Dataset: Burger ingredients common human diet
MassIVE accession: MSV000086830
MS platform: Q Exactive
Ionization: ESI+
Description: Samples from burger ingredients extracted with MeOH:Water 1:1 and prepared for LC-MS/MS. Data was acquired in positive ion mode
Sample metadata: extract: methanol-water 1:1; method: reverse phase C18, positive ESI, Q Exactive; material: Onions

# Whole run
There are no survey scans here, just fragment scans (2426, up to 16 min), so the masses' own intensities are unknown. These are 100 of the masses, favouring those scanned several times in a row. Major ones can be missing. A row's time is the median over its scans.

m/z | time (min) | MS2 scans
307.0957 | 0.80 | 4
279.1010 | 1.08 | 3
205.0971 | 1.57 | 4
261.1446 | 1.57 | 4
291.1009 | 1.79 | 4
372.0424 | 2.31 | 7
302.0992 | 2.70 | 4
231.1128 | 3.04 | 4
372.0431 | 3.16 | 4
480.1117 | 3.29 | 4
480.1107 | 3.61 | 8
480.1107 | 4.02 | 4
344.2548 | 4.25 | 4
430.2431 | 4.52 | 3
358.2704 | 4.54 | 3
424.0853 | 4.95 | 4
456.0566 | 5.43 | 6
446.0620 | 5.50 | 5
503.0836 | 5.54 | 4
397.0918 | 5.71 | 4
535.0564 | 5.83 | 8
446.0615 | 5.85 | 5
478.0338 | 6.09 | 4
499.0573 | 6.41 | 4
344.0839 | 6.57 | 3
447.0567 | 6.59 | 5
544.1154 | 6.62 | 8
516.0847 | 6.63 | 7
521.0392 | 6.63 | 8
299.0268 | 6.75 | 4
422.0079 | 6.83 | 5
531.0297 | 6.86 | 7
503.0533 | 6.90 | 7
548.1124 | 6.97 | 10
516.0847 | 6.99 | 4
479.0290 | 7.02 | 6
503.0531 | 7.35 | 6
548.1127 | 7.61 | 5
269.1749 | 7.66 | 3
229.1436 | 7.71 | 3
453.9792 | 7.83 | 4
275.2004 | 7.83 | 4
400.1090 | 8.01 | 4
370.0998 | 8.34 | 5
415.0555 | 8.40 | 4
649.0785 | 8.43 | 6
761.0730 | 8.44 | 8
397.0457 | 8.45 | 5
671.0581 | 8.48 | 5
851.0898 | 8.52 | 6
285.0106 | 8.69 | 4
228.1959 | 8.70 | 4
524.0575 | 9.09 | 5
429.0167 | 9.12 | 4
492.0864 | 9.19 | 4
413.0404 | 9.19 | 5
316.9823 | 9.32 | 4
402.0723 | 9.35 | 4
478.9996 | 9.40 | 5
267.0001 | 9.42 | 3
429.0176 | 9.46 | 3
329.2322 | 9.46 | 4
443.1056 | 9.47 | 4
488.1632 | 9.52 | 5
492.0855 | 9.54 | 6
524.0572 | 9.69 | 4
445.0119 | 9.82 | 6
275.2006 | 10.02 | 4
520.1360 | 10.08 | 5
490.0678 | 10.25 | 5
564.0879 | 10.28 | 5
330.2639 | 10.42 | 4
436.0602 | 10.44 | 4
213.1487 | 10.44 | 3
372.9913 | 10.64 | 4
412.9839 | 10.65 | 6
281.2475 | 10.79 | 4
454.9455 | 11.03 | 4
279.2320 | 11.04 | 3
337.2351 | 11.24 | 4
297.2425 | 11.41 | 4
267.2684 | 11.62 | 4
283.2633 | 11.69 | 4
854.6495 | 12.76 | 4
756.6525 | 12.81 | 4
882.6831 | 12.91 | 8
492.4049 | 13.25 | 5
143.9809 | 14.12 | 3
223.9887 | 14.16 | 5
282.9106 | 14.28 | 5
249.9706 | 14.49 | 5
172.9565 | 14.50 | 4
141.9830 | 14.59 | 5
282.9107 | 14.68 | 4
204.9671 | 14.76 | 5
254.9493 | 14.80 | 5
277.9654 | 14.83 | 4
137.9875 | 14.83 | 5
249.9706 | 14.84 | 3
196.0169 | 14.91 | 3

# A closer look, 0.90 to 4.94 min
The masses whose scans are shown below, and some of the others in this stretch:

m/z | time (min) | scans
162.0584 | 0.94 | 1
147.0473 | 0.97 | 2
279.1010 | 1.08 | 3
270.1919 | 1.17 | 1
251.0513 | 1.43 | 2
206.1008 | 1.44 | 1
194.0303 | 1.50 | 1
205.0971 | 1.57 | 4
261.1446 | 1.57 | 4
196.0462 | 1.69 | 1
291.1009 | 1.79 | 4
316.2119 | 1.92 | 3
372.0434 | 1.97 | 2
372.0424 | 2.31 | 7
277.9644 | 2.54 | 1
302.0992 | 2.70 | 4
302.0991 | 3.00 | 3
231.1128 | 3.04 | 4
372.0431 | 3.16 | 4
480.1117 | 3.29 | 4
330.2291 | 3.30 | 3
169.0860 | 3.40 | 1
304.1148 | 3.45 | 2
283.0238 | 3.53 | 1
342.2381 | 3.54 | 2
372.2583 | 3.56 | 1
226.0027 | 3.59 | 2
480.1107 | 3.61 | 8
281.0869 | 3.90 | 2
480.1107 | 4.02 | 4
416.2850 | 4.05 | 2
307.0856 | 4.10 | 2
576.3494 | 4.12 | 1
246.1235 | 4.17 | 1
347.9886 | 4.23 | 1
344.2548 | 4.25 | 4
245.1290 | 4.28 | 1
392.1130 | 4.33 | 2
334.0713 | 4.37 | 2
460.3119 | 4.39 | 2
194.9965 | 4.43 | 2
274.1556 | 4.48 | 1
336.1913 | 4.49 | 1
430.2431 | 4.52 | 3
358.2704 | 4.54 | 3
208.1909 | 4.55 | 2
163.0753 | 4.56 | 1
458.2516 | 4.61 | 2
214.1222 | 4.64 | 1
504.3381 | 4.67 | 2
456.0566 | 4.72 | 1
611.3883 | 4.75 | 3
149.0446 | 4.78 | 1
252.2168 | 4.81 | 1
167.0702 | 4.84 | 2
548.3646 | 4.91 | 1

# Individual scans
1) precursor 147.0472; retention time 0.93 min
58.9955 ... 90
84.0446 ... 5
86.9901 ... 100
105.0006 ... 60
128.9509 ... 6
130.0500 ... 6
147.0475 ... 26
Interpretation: C6H11O2S+; most likely C6H10O2S as [M+H]+. No structure assigned.
Candidates for C6H10O2S [M+H]+, with the chance of each:
  3-propan-2-ylsulfanylprop-2-enoic acid, CC(C)SC=CC(=O)O (0.18)
  3-propylsulfanylprop-2-enoic acid, CCCSC=CC(=O)O (0.06)
  none of these (0.76)
Peaks:
  m/z 147.0475 C6H11O2S+ precursor
  m/z 105.0006 C3H5O2S+ loss of C3H6
  m/z 86.9901 C3H3OS+ loss of C3H8O
  m/z 58.9955 C2H3S+ loss of C4H8O2

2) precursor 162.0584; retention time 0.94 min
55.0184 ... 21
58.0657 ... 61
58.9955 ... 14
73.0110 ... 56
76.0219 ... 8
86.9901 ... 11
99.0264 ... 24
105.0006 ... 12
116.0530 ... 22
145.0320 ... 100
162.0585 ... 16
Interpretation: Ion formula C6H12NO2S+; adduct and structure open. Likely class: Carboxylic acids and derivatives.
Peaks:
  m/z 162.0585 C6H12NO2S+ precursor
  m/z 145.0320 C6H9O2S+ loss of NH3
  m/z 116.0530 C5H10NS+ loss of CH2O2
  m/z 105.0006 C3H5O2S+ loss of C3H7N
  m/z 99.0264 C5H7S+ loss of CH5NO2
  m/z 86.9901 C3H3OS+ loss of C3H9NO
  m/z 76.0219 C2H6NS+ loss of C4H6O2
  m/z 73.0110 C3H5S+ loss of C3H7NO2
  m/z 58.9955 C2H3S+
  m/z 58.0657 C3H8N+
  m/z 55.0184 C3H3O+

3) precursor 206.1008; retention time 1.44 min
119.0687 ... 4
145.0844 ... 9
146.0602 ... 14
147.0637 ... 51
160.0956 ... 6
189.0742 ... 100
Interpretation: Probably not a sample metabolite as such: magnesium adduct ion, MgC8H17NO2Na+.

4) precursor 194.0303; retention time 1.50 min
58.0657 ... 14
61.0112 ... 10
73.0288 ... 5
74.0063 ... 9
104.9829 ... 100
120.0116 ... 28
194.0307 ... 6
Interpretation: C6H12NO2S2+; most likely C6H11NO2S2 as [M+H]+. No structure assigned. Likely class: Carboxylic acids and derivatives.
Candidates for C6H11NO2S2 [M+H]+, with the chance of each:
  2-amino-3-[(1E)-prop-1-en-1-yldisulfanyl]propanoic acid, CC=CSSCC(N)C(=O)O (0.20)
  CC1(C)NC(C(=O)O)CSS1 (in silico) (0.11)
  CC1CSSCC(C(=O)O)N1 (in silico) (0.03)
  none of these (0.66)
Peaks:
  m/z 194.0307 C6H12NO2S2+ precursor
  m/z 120.0116 C3H6NO2S+ loss of C3H6S
  m/z 104.9829 C3H5S2+ loss of C3H7NO2
  m/z 74.0063 C2H4NS+
  m/z 73.0288 C3H5O2+
  m/z 61.0112 C2H5S+
  m/z 58.0657 C3H8N+

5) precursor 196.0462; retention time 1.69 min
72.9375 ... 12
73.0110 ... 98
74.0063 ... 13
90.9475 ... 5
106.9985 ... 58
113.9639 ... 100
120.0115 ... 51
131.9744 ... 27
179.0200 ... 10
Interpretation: Best ion formula, uncertain: C6H14NO2S2+. This spectrum alone may not be enough to confirm it.
Candidates for C6H13NO2S2 [M+H]+, with the chance of each:
  CCCSSCC(N)C(=O)O (0.33)
  2-amino-3-(propan-2-yldisulfanyl)propanoic acid, CC(C)SSCC(N)C(=O)O (0.04)
  none of these (0.63)
Peaks:
  m/z 179.0200 C6H11O2S2+ loss of NH3
  m/z 120.0115 C3H6NO2S+ loss of C3H8S
  m/z 106.9985 C3H7S2+ loss of C3H7NO2
  m/z 74.0063 C2H4NS+
  m/z 73.0110 C3H5S+

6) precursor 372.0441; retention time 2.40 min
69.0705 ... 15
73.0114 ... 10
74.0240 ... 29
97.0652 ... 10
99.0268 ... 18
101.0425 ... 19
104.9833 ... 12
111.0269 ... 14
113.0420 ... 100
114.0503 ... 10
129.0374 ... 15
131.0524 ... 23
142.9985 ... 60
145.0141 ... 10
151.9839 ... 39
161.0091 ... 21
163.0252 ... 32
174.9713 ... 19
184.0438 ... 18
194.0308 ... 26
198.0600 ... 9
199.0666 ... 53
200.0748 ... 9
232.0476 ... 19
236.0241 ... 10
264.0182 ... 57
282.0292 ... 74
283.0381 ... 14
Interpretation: Low-mass fragments fit 145.0141 C5H5O5+, 142.9985 C5H3O5+, 97.0652 C6H9O+, 74.0240 C2H4NO2+, 69.0705 C5H9+.

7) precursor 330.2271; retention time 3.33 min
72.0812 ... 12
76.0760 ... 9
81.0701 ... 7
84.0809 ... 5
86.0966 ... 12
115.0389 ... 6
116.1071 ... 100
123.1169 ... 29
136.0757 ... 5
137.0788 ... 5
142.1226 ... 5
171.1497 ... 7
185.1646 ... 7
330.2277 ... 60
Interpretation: C17H32NO5+; most likely C17H31NO5 as [M+H]+. No structure assigned. Likely class: Fatty Acyls. A better scan would help confirm this.
Candidates for C17H31NO5 [M+H]+, with the chance of each:
  COCCN1C(C)(C)CC(OC(=O)CCCC(=O)O)CC1(C)C (in silico) (0.07)
  COCCN1C(C)(C)CC(OC(=O)CCC(=O)OC)CC1(C)C (in silico) (0.05)
  none of these (0.88)
Peaks:
  m/z 330.2277 C17H32NO5+ precursor
  m/z 142.1226 C8H16NO+
  m/z 136.0757 C8H10NO+
  m/z 123.1169 C9H15+
  m/z 116.1071 C6H14NO+
  m/z 115.0389 C5H7O3+
  m/z 86.0966 C5H12N+
  m/z 84.0809 C5H10N+
  m/z 81.0701 C6H9+
  m/z 76.0760 C3H10NO+
  m/z 72.0812 C4H10N+

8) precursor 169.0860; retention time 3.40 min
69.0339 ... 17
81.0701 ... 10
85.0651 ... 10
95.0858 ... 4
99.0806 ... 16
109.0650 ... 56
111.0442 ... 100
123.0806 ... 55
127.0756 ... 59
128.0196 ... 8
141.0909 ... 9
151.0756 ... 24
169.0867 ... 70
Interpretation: Ion formula C9H13O3+; adduct and structure open.
Candidates for C9H12O3 [M+H]+, with the chance of each:
  3-methyl-2-(3-oxobutyl)-2H-furan-5-one, CC(=O)CCC1OC(=O)C=C1C (0.18)
  Epoxyoxophorone, CC1(C)CC(=O)C2OC2(C)C1=O (0.04)
  2-(3-oxobutyl)cyclopentane-1,3-dione, CC(=O)CCC1C(=O)CCC1=O (0.03)
  CC(=O)CCC1=C(C)COC1=O (in silico) (0.03)
  none of these (0.72)
Peaks:
  m/z 169.0867 C9H13O3+ precursor
  m/z 151.0756 C9H11O2+ loss of H2O
  m/z 141.0909 C8H13O2+ loss of CO
  m/z 127.0756 C7H11O2+ loss of C2H2O
  m/z 123.0806 C8H11O+ loss of CH2O2
  m/z 111.0442 C6H7O2+ loss of C3H6O
  m/z 109.0650 C7H9O+ loss of C2H4O2
  m/z 99.0806 C6H11O+ loss of C3H2O2
  m/z 95.0858 C7H11+ loss of C2H2O3
  m/z 85.0651 C5H9O+ loss of C4H4O2
  m/z 81.0701 C6H9+ loss of C3H4O3
  m/z 69.0339 C4H5O+

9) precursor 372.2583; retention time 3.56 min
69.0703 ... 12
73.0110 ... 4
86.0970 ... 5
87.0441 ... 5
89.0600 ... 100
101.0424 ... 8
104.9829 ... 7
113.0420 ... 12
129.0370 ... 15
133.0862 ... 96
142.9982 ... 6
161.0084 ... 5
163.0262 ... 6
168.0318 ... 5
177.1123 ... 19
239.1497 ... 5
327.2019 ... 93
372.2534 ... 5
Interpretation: C16H38NO8+; most likely C16H34O8 as [M+NH4]+. No structure assigned. Likely class: Organooxygen compounds.
Peaks:
  m/z 327.2019 C14H31O8+ loss of C2H7N
  m/z 239.1497 C10H23O6+
  m/z 177.1123 C8H17O4+
  m/z 133.0862 C6H13O3+
  m/z 104.9829 C2HO5+
  m/z 89.0600 C4H9O2+
  m/z 87.0441 C4H7O2+
  m/z 69.0703 C5H9+

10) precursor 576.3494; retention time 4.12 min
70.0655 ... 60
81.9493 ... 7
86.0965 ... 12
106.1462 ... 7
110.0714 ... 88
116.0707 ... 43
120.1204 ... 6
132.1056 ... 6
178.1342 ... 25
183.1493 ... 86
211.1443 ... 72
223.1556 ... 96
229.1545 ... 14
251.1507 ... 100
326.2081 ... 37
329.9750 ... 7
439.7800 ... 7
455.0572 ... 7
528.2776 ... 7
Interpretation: C28H46N7O6+; most likely C28H45N7O6 as [M+H]+. No structure assigned. Likely class: Polypeptides.
Peaks:
  m/z 251.1507 C12H19N4O2+
  m/z 229.1545 C11H21N2O3+
  m/z 223.1556 C11H19N4O+
  m/z 211.1443 C11H19N2O2+
  m/z 183.1493 C10H19N2O+
  m/z 178.1342 C10H16N3+
  m/z 116.0707 C5H10NO2+
  m/z 110.0714 C5H8N3+
  m/z 86.0965 C5H12N+
  m/z 70.0655 C4H8N+

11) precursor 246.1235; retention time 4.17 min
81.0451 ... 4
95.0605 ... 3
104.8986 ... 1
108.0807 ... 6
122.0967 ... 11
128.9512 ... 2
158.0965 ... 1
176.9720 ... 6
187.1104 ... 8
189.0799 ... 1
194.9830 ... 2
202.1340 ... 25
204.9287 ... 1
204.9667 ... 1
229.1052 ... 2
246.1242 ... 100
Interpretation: Best ion formula, uncertain: C13H16N3O2+.
Peaks:
  m/z 246.1242 C13H16N3O2+ precursor
  m/z 202.1340 C12H16N3+ loss of CO2
  m/z 187.1104 C11H13N3+•
  m/z 158.0965 C11H12N+ loss of C2H4N2O2
  m/z 122.0967 C8H12N+
  m/z 108.0807 C7H10N+
  m/z 95.0605 C5H7N2+
  m/z 81.0451 C4H5N2+

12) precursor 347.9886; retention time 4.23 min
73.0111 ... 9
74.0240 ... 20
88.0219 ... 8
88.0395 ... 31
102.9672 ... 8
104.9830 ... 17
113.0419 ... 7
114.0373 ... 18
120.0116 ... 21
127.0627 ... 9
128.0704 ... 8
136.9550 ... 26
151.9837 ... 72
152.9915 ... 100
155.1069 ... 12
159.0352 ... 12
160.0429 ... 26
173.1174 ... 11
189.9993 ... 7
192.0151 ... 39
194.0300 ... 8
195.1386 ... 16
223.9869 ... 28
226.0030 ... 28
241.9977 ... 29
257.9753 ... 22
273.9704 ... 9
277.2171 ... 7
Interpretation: Low-mass fragments fit 88.0395 C3H6NO2+, 74.0240 C2H4NO2+.

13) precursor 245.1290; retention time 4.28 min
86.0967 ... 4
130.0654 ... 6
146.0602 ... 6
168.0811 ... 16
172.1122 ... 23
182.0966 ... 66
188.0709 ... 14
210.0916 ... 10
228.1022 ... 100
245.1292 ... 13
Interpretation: Ion formula C14H17N2O2+; adduct and structure open.
Peaks:
  m/z 245.1292 C14H17N2O2+ precursor
  m/z 228.1022 C14H14NO2+ loss of NH3
  m/z 210.0916 C14H12NO+ loss of H2O + NH3
  m/z 188.0709 C11H10NO2+ loss of C3H7N
  m/z 182.0966 C13H12N+ loss of CH5NO2
  m/z 172.1122 C12H14N+ loss of C2H3NO2
  m/z 168.0811 C12H10N+ loss of C2H7NO2
  m/z 146.0602 C9H8NO+ loss of C5H9NO
  m/z 130.0654 C9H8N+
  m/z 86.0967 C5H12N+

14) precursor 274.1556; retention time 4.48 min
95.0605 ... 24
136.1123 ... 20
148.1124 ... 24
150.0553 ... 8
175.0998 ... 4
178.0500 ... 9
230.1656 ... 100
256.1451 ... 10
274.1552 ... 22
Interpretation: C15H20N3O2+; most likely C15H19N3O2 as [M+H]+. No structure assigned.
Peaks:
  m/z 274.1552 C15H20N3O2+ precursor
  m/z 256.1451 C15H18N3O+ loss of H2O
  m/z 230.1656 C14H20N3+ loss of CO2
  m/z 150.0553 C8H8NO2+
  m/z 148.1124 C10H14N+
  m/z 136.1123 C9H14N+
  m/z 95.0605 C5H7N2+

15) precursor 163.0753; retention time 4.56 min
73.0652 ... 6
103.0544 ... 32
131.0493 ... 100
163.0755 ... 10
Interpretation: C10H11O2+; most likely C10H10O2 as [M+H]+. No structure assigned.
Peaks:
  m/z 163.0755 C10H11O2+ precursor
  m/z 131.0493 C9H7O+ loss of CH4O
  m/z 103.0544 C8H7+ loss of C2H4O2

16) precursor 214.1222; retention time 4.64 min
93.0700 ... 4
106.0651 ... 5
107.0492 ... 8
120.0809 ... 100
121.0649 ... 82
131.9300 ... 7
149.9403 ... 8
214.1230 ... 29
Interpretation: Ion formula C14H16NO+; adduct and structure open. Likely class: Stilbenes.
Peaks:
  m/z 214.1230 C14H16NO+ precursor
  m/z 121.0649 C8H9O+ loss of C6H7N
  m/z 120.0809 C8H10N+ loss of C6H6O
  m/z 107.0492 C7H7O+
  m/z 106.0651 C7H8N+
  m/z 93.0700 C7H9+

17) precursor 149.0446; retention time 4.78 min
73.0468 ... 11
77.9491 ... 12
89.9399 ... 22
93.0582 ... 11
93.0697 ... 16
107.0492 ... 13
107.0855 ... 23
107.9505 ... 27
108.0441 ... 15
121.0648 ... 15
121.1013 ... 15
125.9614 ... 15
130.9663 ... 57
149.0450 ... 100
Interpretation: No confident match or formula.

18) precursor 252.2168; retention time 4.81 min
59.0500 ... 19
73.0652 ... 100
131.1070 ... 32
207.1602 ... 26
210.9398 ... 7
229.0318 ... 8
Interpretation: C12H30NO4+; most likely C12H26O4 as [M+NH4]+. No structure assigned. Likely class: Organooxygen compounds.
Candidates for C12H26O4 [M+NH4]+, with the chance of each:
  2-[2-(2-ethoxypropoxy)propoxy]-1-methoxypropane, CCOC(C)COC(C)COC(C)COC (0.35)
  1-ethoxy-2-[2-(2-methoxypropoxy)propoxy]propane, CCOCC(C)OCC(C)OCC(C)OC (0.24)
  none of these (0.41)
Peaks:
  m/z 207.1602 C10H23O4+ loss of C2H7N
  m/z 131.1070 C7H15O2+
  m/z 73.0652 C4H9O+
  m/z 59.0500 C3H7O+

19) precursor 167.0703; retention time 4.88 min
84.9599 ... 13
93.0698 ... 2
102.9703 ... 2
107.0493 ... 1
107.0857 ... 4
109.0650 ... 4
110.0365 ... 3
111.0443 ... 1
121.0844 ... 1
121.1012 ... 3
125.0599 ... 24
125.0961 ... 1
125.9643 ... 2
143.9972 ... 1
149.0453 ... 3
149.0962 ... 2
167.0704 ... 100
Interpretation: C9H11O3+; most likely C9H10O3 as [M+H]+. No structure assigned.
Candidates for C9H10O3 [M+H]+, with the chance of each:
  Acetovanillone, COc1cc(C(C)=O)ccc1O (0.39)
  COc1ccc(C(C)=O)cc1O (0.13)
  Paeonol, COc1ccc(C(C)=O)c(O)c1 (0.04)
  2-Methoxyphenyl acetate, COc1ccccc1OC(C)=O (0.04)
  none of these (0.40)
Peaks:
  m/z 167.0704 C9H11O3+ precursor
  m/z 125.0599 C7H9O2+ loss of C2H2O
  m/z 111.0443 C6H7O2+ loss of C3H4O
  m/z 110.0365 C6H6O2+•
  m/z 109.0650 C7H9O+ loss of C2H2O2
  m/z 107.0493 C7H7O+ loss of C2H4O2
  m/z 93.0698 C7H9+ loss of C2H2O3

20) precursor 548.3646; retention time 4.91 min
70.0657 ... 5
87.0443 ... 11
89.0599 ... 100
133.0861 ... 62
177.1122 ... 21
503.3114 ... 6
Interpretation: C24H54NO12+; most likely C24H50O12 as [M+NH4]+. No structure assigned. Likely class: Organooxygen compounds.
Candidates for C24H50O12 [M+NH4]+, with the chance of each:
  CCOCCOCCOCCOCCOCCOCCOCCOCCOCCOCCOCCO (in silico) (0.13)
  none of these (0.87)
Peaks:
  m/z 177.1122 C8H17O4+
  m/z 133.0861 C6H13O3+
  m/z 89.0599 C4H9O2+
  m/z 87.0443 C4H7O2+

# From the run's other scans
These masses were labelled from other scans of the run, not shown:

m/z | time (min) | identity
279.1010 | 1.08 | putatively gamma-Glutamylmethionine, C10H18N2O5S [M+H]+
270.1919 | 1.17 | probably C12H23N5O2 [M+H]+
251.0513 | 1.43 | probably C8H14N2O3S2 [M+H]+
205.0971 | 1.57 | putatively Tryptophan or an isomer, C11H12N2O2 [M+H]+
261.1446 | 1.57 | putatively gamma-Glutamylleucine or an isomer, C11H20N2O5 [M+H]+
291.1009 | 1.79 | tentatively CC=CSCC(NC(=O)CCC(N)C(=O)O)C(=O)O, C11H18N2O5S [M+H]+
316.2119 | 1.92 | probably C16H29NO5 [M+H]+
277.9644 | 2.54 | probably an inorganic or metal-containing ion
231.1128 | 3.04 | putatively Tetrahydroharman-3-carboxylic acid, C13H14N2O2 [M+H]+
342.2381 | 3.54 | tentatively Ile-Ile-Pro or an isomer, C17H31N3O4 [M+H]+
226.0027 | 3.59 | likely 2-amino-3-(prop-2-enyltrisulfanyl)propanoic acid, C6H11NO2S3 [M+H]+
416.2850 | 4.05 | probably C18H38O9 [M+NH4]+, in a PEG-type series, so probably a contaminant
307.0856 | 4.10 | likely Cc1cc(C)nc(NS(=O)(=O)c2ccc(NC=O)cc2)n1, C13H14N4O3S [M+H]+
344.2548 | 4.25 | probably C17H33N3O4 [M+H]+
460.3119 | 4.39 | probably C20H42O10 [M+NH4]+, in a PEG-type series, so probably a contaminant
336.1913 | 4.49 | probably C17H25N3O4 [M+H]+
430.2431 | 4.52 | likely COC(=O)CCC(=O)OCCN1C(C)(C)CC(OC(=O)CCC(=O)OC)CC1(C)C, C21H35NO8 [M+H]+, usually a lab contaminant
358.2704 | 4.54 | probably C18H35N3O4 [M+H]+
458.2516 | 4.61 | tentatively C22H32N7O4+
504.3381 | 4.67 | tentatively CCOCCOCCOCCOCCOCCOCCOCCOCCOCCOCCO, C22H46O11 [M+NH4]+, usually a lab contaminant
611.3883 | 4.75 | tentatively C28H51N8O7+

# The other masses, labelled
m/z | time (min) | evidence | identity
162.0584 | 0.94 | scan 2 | C6H12NO2S+
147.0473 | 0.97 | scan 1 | probably C6H10O2S [M+H]+
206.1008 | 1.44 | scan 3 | probably a magnesium adduct ion
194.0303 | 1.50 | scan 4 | probably C6H11NO2S2 [M+H]+
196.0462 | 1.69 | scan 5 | tentatively C6H14NO2S2+
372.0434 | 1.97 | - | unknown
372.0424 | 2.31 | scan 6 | unknown
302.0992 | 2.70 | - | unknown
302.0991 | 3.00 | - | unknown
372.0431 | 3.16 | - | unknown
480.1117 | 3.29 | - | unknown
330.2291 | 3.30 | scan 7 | probably C17H31NO5 [M+H]+
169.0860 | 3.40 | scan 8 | C9H13O3+
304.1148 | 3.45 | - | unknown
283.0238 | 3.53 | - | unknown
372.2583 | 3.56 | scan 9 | probably C16H34O8 [M+NH4]+, in a PEG-type series, so probably a contaminant
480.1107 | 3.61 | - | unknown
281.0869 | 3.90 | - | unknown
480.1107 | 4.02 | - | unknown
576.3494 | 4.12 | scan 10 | probably C28H45N7O6 [M+H]+
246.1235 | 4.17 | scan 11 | tentatively C13H16N3O2+
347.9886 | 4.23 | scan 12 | unknown
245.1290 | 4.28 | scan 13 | C14H17N2O2+
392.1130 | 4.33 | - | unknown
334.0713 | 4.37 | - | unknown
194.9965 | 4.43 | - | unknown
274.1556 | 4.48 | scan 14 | probably C15H19N3O2 [M+H]+
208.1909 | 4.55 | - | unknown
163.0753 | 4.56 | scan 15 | probably C10H10O2 [M+H]+
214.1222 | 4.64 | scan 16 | C14H16NO+
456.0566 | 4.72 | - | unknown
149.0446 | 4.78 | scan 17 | unknown
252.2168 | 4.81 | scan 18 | probably C12H26O4 [M+NH4]+
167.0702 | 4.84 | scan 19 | probably C9H10O3 [M+H]+
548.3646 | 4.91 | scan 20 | probably C24H50O12 [M+NH4]+, in a PEG-type series, so probably a contaminant